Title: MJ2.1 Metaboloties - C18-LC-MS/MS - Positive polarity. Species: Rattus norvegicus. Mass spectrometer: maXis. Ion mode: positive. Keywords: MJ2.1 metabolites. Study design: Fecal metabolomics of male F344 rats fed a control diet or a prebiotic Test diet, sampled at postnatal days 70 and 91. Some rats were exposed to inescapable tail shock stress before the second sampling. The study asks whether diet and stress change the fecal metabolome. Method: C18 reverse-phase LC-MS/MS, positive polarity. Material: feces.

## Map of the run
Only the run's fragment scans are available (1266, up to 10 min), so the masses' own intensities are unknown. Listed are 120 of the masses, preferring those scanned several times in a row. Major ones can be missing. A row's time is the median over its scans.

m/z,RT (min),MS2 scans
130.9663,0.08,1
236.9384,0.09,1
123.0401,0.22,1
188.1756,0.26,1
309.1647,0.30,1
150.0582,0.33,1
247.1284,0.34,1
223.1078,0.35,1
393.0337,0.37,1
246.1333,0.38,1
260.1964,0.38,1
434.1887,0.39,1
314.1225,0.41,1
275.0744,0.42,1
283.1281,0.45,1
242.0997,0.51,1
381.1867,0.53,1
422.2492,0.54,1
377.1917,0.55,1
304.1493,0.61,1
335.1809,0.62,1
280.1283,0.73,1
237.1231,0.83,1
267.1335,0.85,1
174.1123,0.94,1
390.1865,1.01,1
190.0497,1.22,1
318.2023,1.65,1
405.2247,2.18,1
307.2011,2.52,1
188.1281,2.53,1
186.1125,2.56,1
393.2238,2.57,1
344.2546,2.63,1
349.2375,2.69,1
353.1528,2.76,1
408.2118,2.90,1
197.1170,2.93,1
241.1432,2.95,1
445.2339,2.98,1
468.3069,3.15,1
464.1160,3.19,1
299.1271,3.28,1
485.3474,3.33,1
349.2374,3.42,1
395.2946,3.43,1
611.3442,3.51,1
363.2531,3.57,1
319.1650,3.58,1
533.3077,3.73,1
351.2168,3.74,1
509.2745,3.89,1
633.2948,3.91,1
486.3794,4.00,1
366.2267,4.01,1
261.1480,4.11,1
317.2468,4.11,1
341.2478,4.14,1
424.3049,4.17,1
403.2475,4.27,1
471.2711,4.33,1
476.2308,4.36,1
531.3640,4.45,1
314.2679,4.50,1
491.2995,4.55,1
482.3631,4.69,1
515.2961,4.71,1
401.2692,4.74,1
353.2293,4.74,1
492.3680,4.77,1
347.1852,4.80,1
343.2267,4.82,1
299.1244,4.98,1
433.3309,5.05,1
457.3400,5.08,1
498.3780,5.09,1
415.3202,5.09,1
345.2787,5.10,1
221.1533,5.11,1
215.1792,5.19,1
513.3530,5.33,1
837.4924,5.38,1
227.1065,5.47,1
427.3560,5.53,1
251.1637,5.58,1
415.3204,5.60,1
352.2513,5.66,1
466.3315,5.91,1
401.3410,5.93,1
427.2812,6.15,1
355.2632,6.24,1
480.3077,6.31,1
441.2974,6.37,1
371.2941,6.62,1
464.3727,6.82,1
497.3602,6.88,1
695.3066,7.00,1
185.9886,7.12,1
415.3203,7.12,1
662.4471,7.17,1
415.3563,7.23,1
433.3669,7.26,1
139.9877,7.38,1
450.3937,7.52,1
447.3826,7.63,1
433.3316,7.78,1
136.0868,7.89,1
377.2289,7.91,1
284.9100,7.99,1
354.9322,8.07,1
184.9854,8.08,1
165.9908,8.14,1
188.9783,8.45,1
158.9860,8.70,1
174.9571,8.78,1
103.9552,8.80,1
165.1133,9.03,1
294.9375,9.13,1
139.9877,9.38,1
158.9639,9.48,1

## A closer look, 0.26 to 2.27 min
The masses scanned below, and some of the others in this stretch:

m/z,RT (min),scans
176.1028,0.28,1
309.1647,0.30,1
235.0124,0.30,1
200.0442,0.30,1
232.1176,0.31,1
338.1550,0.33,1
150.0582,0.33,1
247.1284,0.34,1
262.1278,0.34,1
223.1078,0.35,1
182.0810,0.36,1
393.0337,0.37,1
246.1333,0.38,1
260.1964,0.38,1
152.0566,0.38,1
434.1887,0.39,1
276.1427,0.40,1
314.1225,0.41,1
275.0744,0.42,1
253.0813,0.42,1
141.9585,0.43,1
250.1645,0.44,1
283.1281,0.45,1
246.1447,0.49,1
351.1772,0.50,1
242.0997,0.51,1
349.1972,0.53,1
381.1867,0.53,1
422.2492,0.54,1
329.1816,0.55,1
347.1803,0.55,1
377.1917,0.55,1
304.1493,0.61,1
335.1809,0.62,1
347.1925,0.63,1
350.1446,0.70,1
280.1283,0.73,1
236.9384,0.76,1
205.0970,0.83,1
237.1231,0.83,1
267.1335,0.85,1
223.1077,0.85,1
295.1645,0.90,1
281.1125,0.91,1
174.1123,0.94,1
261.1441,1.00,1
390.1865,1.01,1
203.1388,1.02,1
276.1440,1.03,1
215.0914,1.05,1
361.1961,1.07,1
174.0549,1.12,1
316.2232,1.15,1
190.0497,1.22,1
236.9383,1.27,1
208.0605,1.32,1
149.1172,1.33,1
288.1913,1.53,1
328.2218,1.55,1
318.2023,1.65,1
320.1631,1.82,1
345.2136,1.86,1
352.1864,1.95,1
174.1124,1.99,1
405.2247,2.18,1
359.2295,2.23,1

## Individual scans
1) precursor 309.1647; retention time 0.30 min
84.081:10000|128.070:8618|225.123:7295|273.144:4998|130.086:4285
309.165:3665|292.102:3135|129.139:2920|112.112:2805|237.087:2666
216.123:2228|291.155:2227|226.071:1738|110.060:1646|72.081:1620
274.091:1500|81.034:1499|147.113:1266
C12H24N2O7, [M+H]+: fructosyl-lysine or an isomer (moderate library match). NC(CCCCNCC(=O)C(O)C(O)C(O)CO)C(=O)O. Belongs to Carboxylic acids and derivatives.
Assigned peaks:
81.034 C5H5O+
84.081 C5H10N+
110.060 C6H8NO+
128.070 C6H10NO2+
130.086 C6H12NO2+
147.113 C6H15N2O2+
225.123 C11H17N2O3+
273.144 C12H21N2O5+
291.155 C12H23N2O6+
309.165 C12H25N2O7+ (precursor)

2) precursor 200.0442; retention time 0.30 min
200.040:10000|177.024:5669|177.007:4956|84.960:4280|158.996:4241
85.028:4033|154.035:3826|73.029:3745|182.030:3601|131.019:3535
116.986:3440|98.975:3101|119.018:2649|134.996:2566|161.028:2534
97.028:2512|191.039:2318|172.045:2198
By mass alone: 97.028 C5H5O2+.

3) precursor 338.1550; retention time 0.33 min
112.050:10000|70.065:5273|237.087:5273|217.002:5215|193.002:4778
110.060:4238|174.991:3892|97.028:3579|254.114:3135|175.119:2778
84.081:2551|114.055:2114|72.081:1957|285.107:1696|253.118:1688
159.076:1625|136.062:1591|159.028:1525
By mass alone: 159.076 C6H11N2O3+, 136.062 C5H6N5+, 114.055 C5H8NO2+, 112.050 C4H6N3O+, 110.060 C6H8NO+, 97.028 C5H5O2+, 84.081 C5H10N+, 72.081 C4H10N+, 70.065 C4H8N+. Often a marker: 136.062 (protonated adenine), 84.081 (lysine or pipecolate immonium), 70.065 (proline immonium); isomers are possible.

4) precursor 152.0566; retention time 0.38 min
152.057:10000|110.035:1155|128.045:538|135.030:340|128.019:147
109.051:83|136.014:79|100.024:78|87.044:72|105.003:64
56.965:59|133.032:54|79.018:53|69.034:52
The ion is C5H6N5O+. Likely class: Imidazopyrimidines.
Assigned peaks:
109.051 C4H5N4+
110.035 C4H4N3O+
135.030 C5H3N4O+
152.057 C5H6N5O+ (precursor)

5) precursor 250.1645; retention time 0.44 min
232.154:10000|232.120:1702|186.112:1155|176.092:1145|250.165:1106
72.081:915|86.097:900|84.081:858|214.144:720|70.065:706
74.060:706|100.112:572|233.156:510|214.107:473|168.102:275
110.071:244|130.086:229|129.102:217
Likely formula C11H23NO5 ([M+H]+, ion C11H24NO5+). Likely class: Organooxygen compounds.
Assigned peaks:
70.065 C4H8N+
72.081 C4H10N+
74.060 C3H8NO+
84.081 C5H10N+
86.097 C5H12N+
100.112 C6H14N+
176.092 C7H14NO4+
186.112 C9H16NO3+
214.144 C11H20NO3+
232.154 C11H22NO4+
250.165 C11H24NO5+ (precursor)
Possible structures for C11H23NO5 [M+H]+ (probability):
3-[butyl(methyl)amino]-6-(hydroxymethyl)oxane-2,4,5-triol, CCCCN(C)C1C(O)OC(CO)C(O)C1O, p=0.24
3,4,5,6-tetrahydroxy-2-(pentylamino)hexanal, CCCCCNC(C=O)C(O)C(O)C(O)CO, p=0.11
CCC(C)N(C)C1C(O)OC(CO)C(O)C1O, p=0.04
not listed, p=0.61

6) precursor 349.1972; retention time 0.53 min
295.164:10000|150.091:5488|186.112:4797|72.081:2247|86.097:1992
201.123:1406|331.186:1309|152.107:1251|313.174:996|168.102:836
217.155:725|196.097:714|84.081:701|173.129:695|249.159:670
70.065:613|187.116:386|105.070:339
Likely formula C15H28N2O7 ([M+H]+, ion C15H29N2O7+). Likely class: Carboxylic acids and derivatives.
Assigned peaks:
70.065 C4H8N+
72.081 C4H10N+
84.081 C5H10N+
86.097 C5H12N+
150.091 C9H12NO+
152.107 C9H14NO+
168.102 C9H14NO2+
173.129 C8H17N2O2+
186.112 C9H16NO3+
201.123 C9H17N2O3+
217.155 C10H21N2O3+
249.159 C14H21N2O2+
295.164 C15H23N2O4+
331.186 C15H27N2O6+

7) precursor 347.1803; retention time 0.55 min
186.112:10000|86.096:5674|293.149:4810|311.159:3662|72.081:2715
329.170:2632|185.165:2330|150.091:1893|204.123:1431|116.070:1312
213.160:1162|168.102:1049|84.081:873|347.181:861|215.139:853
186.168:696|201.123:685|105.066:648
Likely formula C15H26N2O7 ([M+H]+, ion C15H27N2O7+). Likely class: Carboxylic acids and derivatives.
Assigned peaks:
72.081 C4H10N+
84.081 C5H10N+
86.096 C5H12N+
105.066 C3H9N2O2+
116.070 C5H10NO2+
150.091 C9H12NO+
168.102 C9H14NO2+
185.165 C10H21N2O+
186.112 C9H16NO3+
201.123 C9H17N2O3+
204.123 C9H18NO4+
213.160 C11H21N2O2+
215.139 C10H19N2O3+
293.149 C15H21N2O4+
311.159 C15H23N2O5+
329.170 C15H25N2O6+
347.181 C15H27N2O7+ (precursor)

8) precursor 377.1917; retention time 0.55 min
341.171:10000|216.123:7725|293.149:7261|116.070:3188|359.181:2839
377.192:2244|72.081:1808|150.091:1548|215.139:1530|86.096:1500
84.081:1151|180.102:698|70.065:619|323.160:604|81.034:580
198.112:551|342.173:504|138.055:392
Likely formula C16H28N2O8 ([M+H]+, ion C16H29N2O8+). Likely class: Carboxylic acids and derivatives.
Assigned peaks:
70.065 C4H8N+
72.081 C4H10N+
81.034 C5H5O+
84.081 C5H10N+
86.096 C5H12N+
116.070 C5H10NO2+
150.091 C9H12NO+
180.102 C10H14NO2+
198.112 C10H16NO3+
215.139 C10H19N2O3+
216.123 C10H18NO4+
293.149 C15H21N2O4+
323.160 C16H23N2O5+
341.171 C16H25N2O6+
359.181 C16H27N2O7+
377.192 C16H29N2O8+ (precursor)
Possible structures for C16H28N2O8 [M+H]+ (probability):
CC(C)C(NCC(=O)C(O)C(O)C(O)CO)C(=O)N1CCCC1C(=O)O (in silico), p=0.09
CC(C)C(NCC1(O)OC(CO)C(O)C1O)C(=O)N1CCCC1C(=O)O (in silico), p=0.05
not listed, p=0.86

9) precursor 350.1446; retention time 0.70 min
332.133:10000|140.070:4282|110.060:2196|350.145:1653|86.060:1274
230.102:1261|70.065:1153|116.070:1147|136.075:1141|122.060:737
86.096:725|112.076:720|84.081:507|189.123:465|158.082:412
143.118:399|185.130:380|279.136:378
Tentative composition C14H24NO9+.
Assigned peaks:
70.065 C4H8N+
84.081 C5H10N+
86.060 C4H8NO+
86.096 C5H12N+
110.060 C6H8NO+
112.076 C6H10NO+
116.070 C5H10NO2+
122.060 C7H8NO+
136.075 C8H10NO+
140.070 C7H10NO2+
158.082 C7H12NO3+
230.102 C10H16NO5+
332.133 C14H22NO8+
350.145 C14H24NO9+ (precursor)

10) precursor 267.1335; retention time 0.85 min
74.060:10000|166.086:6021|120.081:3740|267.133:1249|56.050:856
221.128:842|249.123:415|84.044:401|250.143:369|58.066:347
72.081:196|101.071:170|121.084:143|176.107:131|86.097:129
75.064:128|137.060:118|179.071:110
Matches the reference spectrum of H-Thr-Phe-OH. Formula C13H18N2O4, ion [M+H]+, structure CC(O)C(N)C(=O)NC(Cc1ccccc1)C(=O)O. (Carboxylic acids and derivatives).
Assigned peaks:
56.050 C3H6N+
58.066 C3H8N+
72.081 C4H10N+
74.060 C3H8NO+
84.044 C4H6NO+
86.097 C5H12N+
101.071 C4H9N2O+
120.081 C8H10N+ phenylalanine immonium
137.060 C8H9O2+
166.086 C9H12NO2+
176.107 C11H14NO+
221.128 C12H17N2O2+
249.123 C13H17N2O3+
267.133 C13H19N2O4+ (precursor)

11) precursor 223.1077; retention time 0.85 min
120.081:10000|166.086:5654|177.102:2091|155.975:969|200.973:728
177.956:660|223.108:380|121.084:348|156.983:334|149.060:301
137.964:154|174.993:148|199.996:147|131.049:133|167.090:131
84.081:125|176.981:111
[M+H]+ of Glycyl-L-phenylalanine (C11H14N2O3); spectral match. NCC(=O)NC(Cc1ccccc1)C(=O)O. Class: Carboxylic acids and derivatives.
Assigned peaks:
120.081 C8H10N+ phenylalanine immonium
131.049 C9H7O+
149.060 C9H9O2+
166.086 C9H12NO2+
177.102 C10H13N2O+
223.108 C11H15N2O3+ (precursor)

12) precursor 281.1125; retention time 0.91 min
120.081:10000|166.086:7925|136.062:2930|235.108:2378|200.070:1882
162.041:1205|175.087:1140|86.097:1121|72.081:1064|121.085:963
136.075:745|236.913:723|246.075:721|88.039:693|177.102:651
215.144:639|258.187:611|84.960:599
C13H16N2O5, [M+H]+: Asp-Phe or an isomer (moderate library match). NC(CC(=O)O)C(=O)NC(Cc1ccccc1)C(=O)O. Class: Organic acids and derivatives / Carboxylic acids and derivatives.
Assigned peaks:
88.039 C3H6NO2+
120.081 C8H10N+
166.086 C9H12NO2+
175.087 C10H11N2O+
200.070 C12H10NO2+
235.108 C12H15N2O3+
246.075 C13H12NO4+

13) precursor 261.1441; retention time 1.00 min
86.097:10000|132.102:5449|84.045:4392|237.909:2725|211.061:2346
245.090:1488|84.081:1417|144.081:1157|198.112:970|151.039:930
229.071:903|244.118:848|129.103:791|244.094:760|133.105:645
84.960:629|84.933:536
Likely formula C11H20N2O5 ([M+H]+, ion C11H21N2O5+). Likely class: Carboxylic acids and derivatives.
Assigned peaks:
84.045 C4H6NO+
84.081 C5H10N+
86.097 C5H12N+
129.103 C6H13N2O+
132.102 C6H14NO2+
144.081 C10H10N+
151.039 C8H7O3+
198.112 C10H16NO3+
244.118 C11H18NO5+
Possible structures for C11H20N2O5 [M+H]+ (probability):
gamma-Glutamylleucine, CC(C)CC(NC(=O)CCC(N)C(=O)O)C(=O)O, p=0.19
gamma-Glu-Ile, CCC(C)C(NC(=O)CCC(N)C(=O)O)C(=O)O, p=0.11
Glu-Leu, CC(C)CC(NC(=O)C(N)CCC(=O)O)C(=O)O, p=0.09
not listed, p=0.61

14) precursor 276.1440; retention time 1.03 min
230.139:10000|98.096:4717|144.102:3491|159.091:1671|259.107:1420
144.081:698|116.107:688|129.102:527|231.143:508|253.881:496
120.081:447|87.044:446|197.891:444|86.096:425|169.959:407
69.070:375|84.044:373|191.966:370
Likely formula C12H21NO6 ([M+H]+, ion C12H22NO6+). Likely class: Carboxylic acids and derivatives.
Assigned peaks:
86.096 C5H12N+
87.044 C4H7O2+
98.096 C6H12N+
116.107 C6H14NO+
120.081 C8H10N+
144.081 C10H10N+
144.102 C7H14NO2+
230.139 C11H20NO4+

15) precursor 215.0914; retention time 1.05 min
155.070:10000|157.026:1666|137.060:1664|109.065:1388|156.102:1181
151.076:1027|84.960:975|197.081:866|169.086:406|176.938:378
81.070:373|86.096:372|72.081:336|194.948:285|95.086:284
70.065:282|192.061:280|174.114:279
Likely formula C10H14O5 ([M+H]+, ion C10H15O5+).
Assigned peaks:
109.065 C7H9O+
137.060 C8H9O2+
151.076 C9H11O2+
155.070 C8H11O3+
169.086 C9H13O3+
197.081 C10H13O4+

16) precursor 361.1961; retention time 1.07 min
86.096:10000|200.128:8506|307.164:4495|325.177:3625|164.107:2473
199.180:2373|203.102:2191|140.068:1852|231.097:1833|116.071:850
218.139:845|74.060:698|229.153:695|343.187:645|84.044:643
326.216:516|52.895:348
Likely formula C16H28N2O7 ([M+H]+, ion C16H29N2O7+).
Assigned peaks:
74.060 C3H8NO+
84.044 C4H6NO+
86.096 C5H12N+
116.071 C5H10NO2+
164.107 C10H14NO+
199.180 C11H23N2O+
200.128 C10H18NO3+
203.102 C8H15N2O4+
218.139 C10H20NO4+
231.097 C9H15N2O5+
325.177 C16H25N2O5+
343.187 C16H27N2O6+

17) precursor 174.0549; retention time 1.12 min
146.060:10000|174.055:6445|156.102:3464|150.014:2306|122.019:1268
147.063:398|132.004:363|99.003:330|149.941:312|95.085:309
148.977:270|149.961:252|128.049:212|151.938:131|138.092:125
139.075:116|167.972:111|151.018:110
Likely formula C10H7NO2 ([M+H]+, ion C10H8NO2+).
Assigned peaks:
146.060 C9H8NO+
174.055 C10H8NO2+ (precursor)
Possible structures for C10H7NO2 [M+H]+ (probability):
2-quinolinecarboxylic acid, O=C(O)c1ccc2ccccc2n1, p=0.38
not listed, p=0.62

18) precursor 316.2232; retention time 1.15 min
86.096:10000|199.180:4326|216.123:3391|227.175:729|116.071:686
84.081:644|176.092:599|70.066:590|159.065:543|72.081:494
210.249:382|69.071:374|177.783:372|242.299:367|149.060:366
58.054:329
Likely formula C15H29N3O4 ([M+H]+, ion C15H30N3O4+). Likely class: Polypeptides.
Assigned peaks:
70.066 C4H8N+
72.081 C4H10N+
84.081 C5H10N+
86.096 C5H12N+
116.071 C5H10NO2+
159.065 C7H11O4+
176.092 C7H14NO4+
199.180 C11H23N2O+
216.123 C10H18NO4+
227.175 C12H23N2O2+
Possible structures for C15H29N3O4 [M+H]+ (probability):
Ile-Ile-Ala, CCC(C)C(N)C(=O)NC(C(=O)NC(C)C(=O)O)C(C)CC, p=0.08
Leu-Leu-Ala, CC(C)CC(N)C(=O)NC(CC(C)C)C(=O)NC(C)C(=O)O, p=0.06
Ile-Leu-Ala, CCC(C)C(N)C(=O)NC(CC(C)C)C(=O)NC(C)C(=O)O, p=0.06
Leu-Ile-Ala, CCC(C)C(NC(=O)C(N)CC(C)C)C(=O)NC(C)C(=O)O, p=0.05
not listed, p=0.75

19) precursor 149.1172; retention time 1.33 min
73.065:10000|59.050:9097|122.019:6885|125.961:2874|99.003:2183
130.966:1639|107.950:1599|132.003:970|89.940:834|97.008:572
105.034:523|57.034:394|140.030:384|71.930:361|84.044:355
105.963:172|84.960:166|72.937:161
Likely formula C7H16O3 ([M+H]+, ion C7H17O3+). Likely class: Organooxygen compounds.
Assigned peaks:
59.050 C3H7O+
73.065 C4H9O+

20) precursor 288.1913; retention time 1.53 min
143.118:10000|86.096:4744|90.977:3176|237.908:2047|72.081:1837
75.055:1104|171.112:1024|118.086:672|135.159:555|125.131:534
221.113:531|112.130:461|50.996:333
Likely formula C13H25N3O4 ([M+H]+, ion C13H26N3O4+).
Assigned peaks:
72.081 C4H10N+
75.055 C2H7N2O+
86.096 C5H12N+
118.086 C5H12NO2+
143.118 C7H15N2O+
171.112 C8H15N2O2+
Possible structures for C13H25N3O4 [M+H]+ (probability):
Gly-Ile-Val, CCC(C)C(NC(=O)CN)C(=O)NC(C(=O)O)C(C)C, p=0.23
Gly-Leu-Val, CC(C)CC(NC(=O)CN)C(=O)NC(C(=O)O)C(C)C, p=0.07
not listed, p=0.70

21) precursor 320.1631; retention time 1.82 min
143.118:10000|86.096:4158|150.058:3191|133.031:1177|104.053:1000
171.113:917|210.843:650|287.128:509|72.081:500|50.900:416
Likely formula C13H25N3O4S ([M+H]+, ion C13H26N3O4S+).
Assigned peaks:
72.081 C4H10N+
86.096 C5H12N+
104.053 C4H10NS+
133.031 C5H9O2S+
143.118 C7H15N2O+
150.058 C5H12NO2S+
171.113 C8H15N2O2+
Possible structures for C13H25N3O4S [M+H]+ (probability):
Gly-Ile-Met, CCC(C)C(NC(=O)CN)C(=O)NC(CCSC)C(=O)O, p=0.17
not listed, p=0.83

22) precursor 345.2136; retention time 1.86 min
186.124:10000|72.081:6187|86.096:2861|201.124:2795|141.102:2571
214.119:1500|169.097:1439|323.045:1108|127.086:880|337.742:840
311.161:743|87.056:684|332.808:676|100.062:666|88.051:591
Likely formula C15H28N4O5 ([M+H]+, ion C15H29N4O5+).
Assigned peaks:
72.081 C4H10N+
86.096 C5H12N+
87.056 C3H7N2O+
127.086 C6H11N2O+
141.102 C7H13N2O+
169.097 C8H13N2O2+
186.124 C8H16N3O2+
201.124 C9H17N2O3+
214.119 C9H16N3O3+
Possible structures for C15H28N4O5 [M+H]+ (probability):
Asn-Val-Ile, CCC(C)C(NC(=O)C(NC(=O)C(N)CC(N)=O)C(C)C)C(=O)O, p=0.11
Asn-Val-Leu, CC(C)CC(NC(=O)C(NC(=O)C(N)CC(N)=O)C(C)C)C(=O)O, p=0.05
not listed, p=0.84

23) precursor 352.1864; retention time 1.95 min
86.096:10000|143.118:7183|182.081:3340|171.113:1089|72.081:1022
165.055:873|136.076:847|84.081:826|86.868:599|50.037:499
Likely formula C17H25N3O5 ([M+H]+, ion C17H26N3O5+). Likely class: Polypeptides.
Assigned peaks:
72.081 C4H10N+
84.081 C5H10N+
86.096 C5H12N+
136.076 C8H10NO+
143.118 C7H15N2O+
165.055 C9H9O3+
171.113 C8H15N2O2+
182.081 C9H12NO3+
Possible structures for C17H25N3O5 [M+H]+ (probability):
Ile-Gly-Tyr, CCC(C)C(N)C(=O)NCC(=O)NC(Cc1ccc(O)cc1)C(=O)O, p=0.47
Gly-Leu-Tyr, CC(C)CC(NC(=O)CN)C(=O)NC(Cc1ccc(O)cc1)C(=O)O, p=0.05
Leu-Gly-Tyr, CC(C)CC(N)C(=O)NCC(=O)NC(Cc1ccc(O)cc1)C(=O)O, p=0.03
not listed, p=0.45

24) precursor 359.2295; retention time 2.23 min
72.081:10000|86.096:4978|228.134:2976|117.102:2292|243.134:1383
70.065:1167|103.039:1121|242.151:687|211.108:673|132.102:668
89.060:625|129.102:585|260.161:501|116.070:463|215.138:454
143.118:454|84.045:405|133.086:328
Likely formula C16H30N4O5 ([M+H]+, ion C16H31N4O5+).
Assigned peaks:
70.065 C4H8N+
72.081 C4H10N+
84.045 C4H6NO+
86.096 C5H12N+
89.060 C4H9O2+
103.039 C4H7O3+
116.070 C5H10NO2+
117.102 C5H13N2O+
129.102 C6H13N2O+
132.102 C6H14NO2+
143.118 C7H15N2O+
211.108 C10H15N2O3+
215.138 C10H19N2O3+
228.134 C10H18N3O3+
243.134 C11H19N2O4+
260.161 C11H22N3O4+

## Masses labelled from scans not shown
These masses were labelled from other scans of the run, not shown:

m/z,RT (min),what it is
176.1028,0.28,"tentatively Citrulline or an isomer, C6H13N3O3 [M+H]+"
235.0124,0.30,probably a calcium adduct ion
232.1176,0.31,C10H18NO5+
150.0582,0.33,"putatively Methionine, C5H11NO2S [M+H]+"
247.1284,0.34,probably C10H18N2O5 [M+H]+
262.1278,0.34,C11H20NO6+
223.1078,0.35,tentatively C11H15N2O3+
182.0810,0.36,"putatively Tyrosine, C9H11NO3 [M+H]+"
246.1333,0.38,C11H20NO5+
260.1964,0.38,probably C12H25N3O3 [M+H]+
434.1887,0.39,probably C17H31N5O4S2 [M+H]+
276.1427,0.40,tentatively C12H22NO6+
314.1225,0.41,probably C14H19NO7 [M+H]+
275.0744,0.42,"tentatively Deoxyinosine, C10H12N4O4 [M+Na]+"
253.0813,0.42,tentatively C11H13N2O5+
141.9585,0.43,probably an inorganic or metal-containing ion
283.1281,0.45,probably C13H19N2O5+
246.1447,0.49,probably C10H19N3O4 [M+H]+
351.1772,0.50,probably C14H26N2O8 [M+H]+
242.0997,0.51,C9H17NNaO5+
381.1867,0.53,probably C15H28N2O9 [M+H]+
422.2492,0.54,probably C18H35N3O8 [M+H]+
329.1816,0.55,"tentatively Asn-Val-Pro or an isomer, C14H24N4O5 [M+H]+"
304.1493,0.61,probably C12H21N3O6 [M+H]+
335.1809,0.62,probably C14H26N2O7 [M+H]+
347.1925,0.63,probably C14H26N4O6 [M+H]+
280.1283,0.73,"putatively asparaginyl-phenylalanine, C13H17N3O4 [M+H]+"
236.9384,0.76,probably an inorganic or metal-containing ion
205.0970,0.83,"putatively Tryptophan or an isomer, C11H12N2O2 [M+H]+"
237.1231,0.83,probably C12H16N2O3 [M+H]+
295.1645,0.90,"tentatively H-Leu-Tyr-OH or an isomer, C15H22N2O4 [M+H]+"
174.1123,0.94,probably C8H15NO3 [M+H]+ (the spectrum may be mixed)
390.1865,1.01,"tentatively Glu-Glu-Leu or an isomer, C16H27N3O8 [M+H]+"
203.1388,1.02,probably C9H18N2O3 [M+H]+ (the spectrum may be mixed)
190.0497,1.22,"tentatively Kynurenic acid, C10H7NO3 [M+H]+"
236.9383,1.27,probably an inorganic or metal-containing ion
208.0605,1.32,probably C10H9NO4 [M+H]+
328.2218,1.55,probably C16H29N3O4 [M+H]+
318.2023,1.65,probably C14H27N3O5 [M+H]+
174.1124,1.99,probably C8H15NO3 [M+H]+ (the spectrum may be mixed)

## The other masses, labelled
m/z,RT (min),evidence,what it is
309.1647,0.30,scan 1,"tentatively fructosyl-lysine or an isomer, C12H24N2O7 [M+H]+"
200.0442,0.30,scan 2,unknown
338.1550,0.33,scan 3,unknown
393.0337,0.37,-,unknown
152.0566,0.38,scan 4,C5H6N5O+
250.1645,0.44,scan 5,probably C11H23NO5 [M+H]+
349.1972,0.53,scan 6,probably C15H28N2O7 [M+H]+
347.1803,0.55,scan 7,probably C15H26N2O7 [M+H]+
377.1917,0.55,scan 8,probably C16H28N2O8 [M+H]+
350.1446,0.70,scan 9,tentatively C14H24NO9+
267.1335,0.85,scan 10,"putatively H-Thr-Phe-OH, C13H18N2O4 [M+H]+"
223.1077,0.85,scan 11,"putatively Glycyl-L-phenylalanine, C11H14N2O3 [M+H]+"
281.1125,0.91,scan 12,"tentatively Asp-Phe or an isomer, C13H16N2O5 [M+H]+"
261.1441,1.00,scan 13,probably C11H20N2O5 [M+H]+
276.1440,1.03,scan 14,probably C12H21NO6 [M+H]+
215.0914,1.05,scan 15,probably C10H14O5 [M+H]+
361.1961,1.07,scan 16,probably C16H28N2O7 [M+H]+
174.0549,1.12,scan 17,probably C10H7NO2 [M+H]+
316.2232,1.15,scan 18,probably C15H29N3O4 [M+H]+
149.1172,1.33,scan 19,probably C7H16O3 [M+H]+
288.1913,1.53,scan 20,probably C13H25N3O4 [M+H]+
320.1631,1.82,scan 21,probably C13H25N3O4S [M+H]+
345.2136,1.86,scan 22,probably C15H28N4O5 [M+H]+
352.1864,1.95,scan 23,probably C17H25N3O5 [M+H]+
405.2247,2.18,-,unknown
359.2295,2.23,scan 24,probably C16H30N4O5 [M+H]+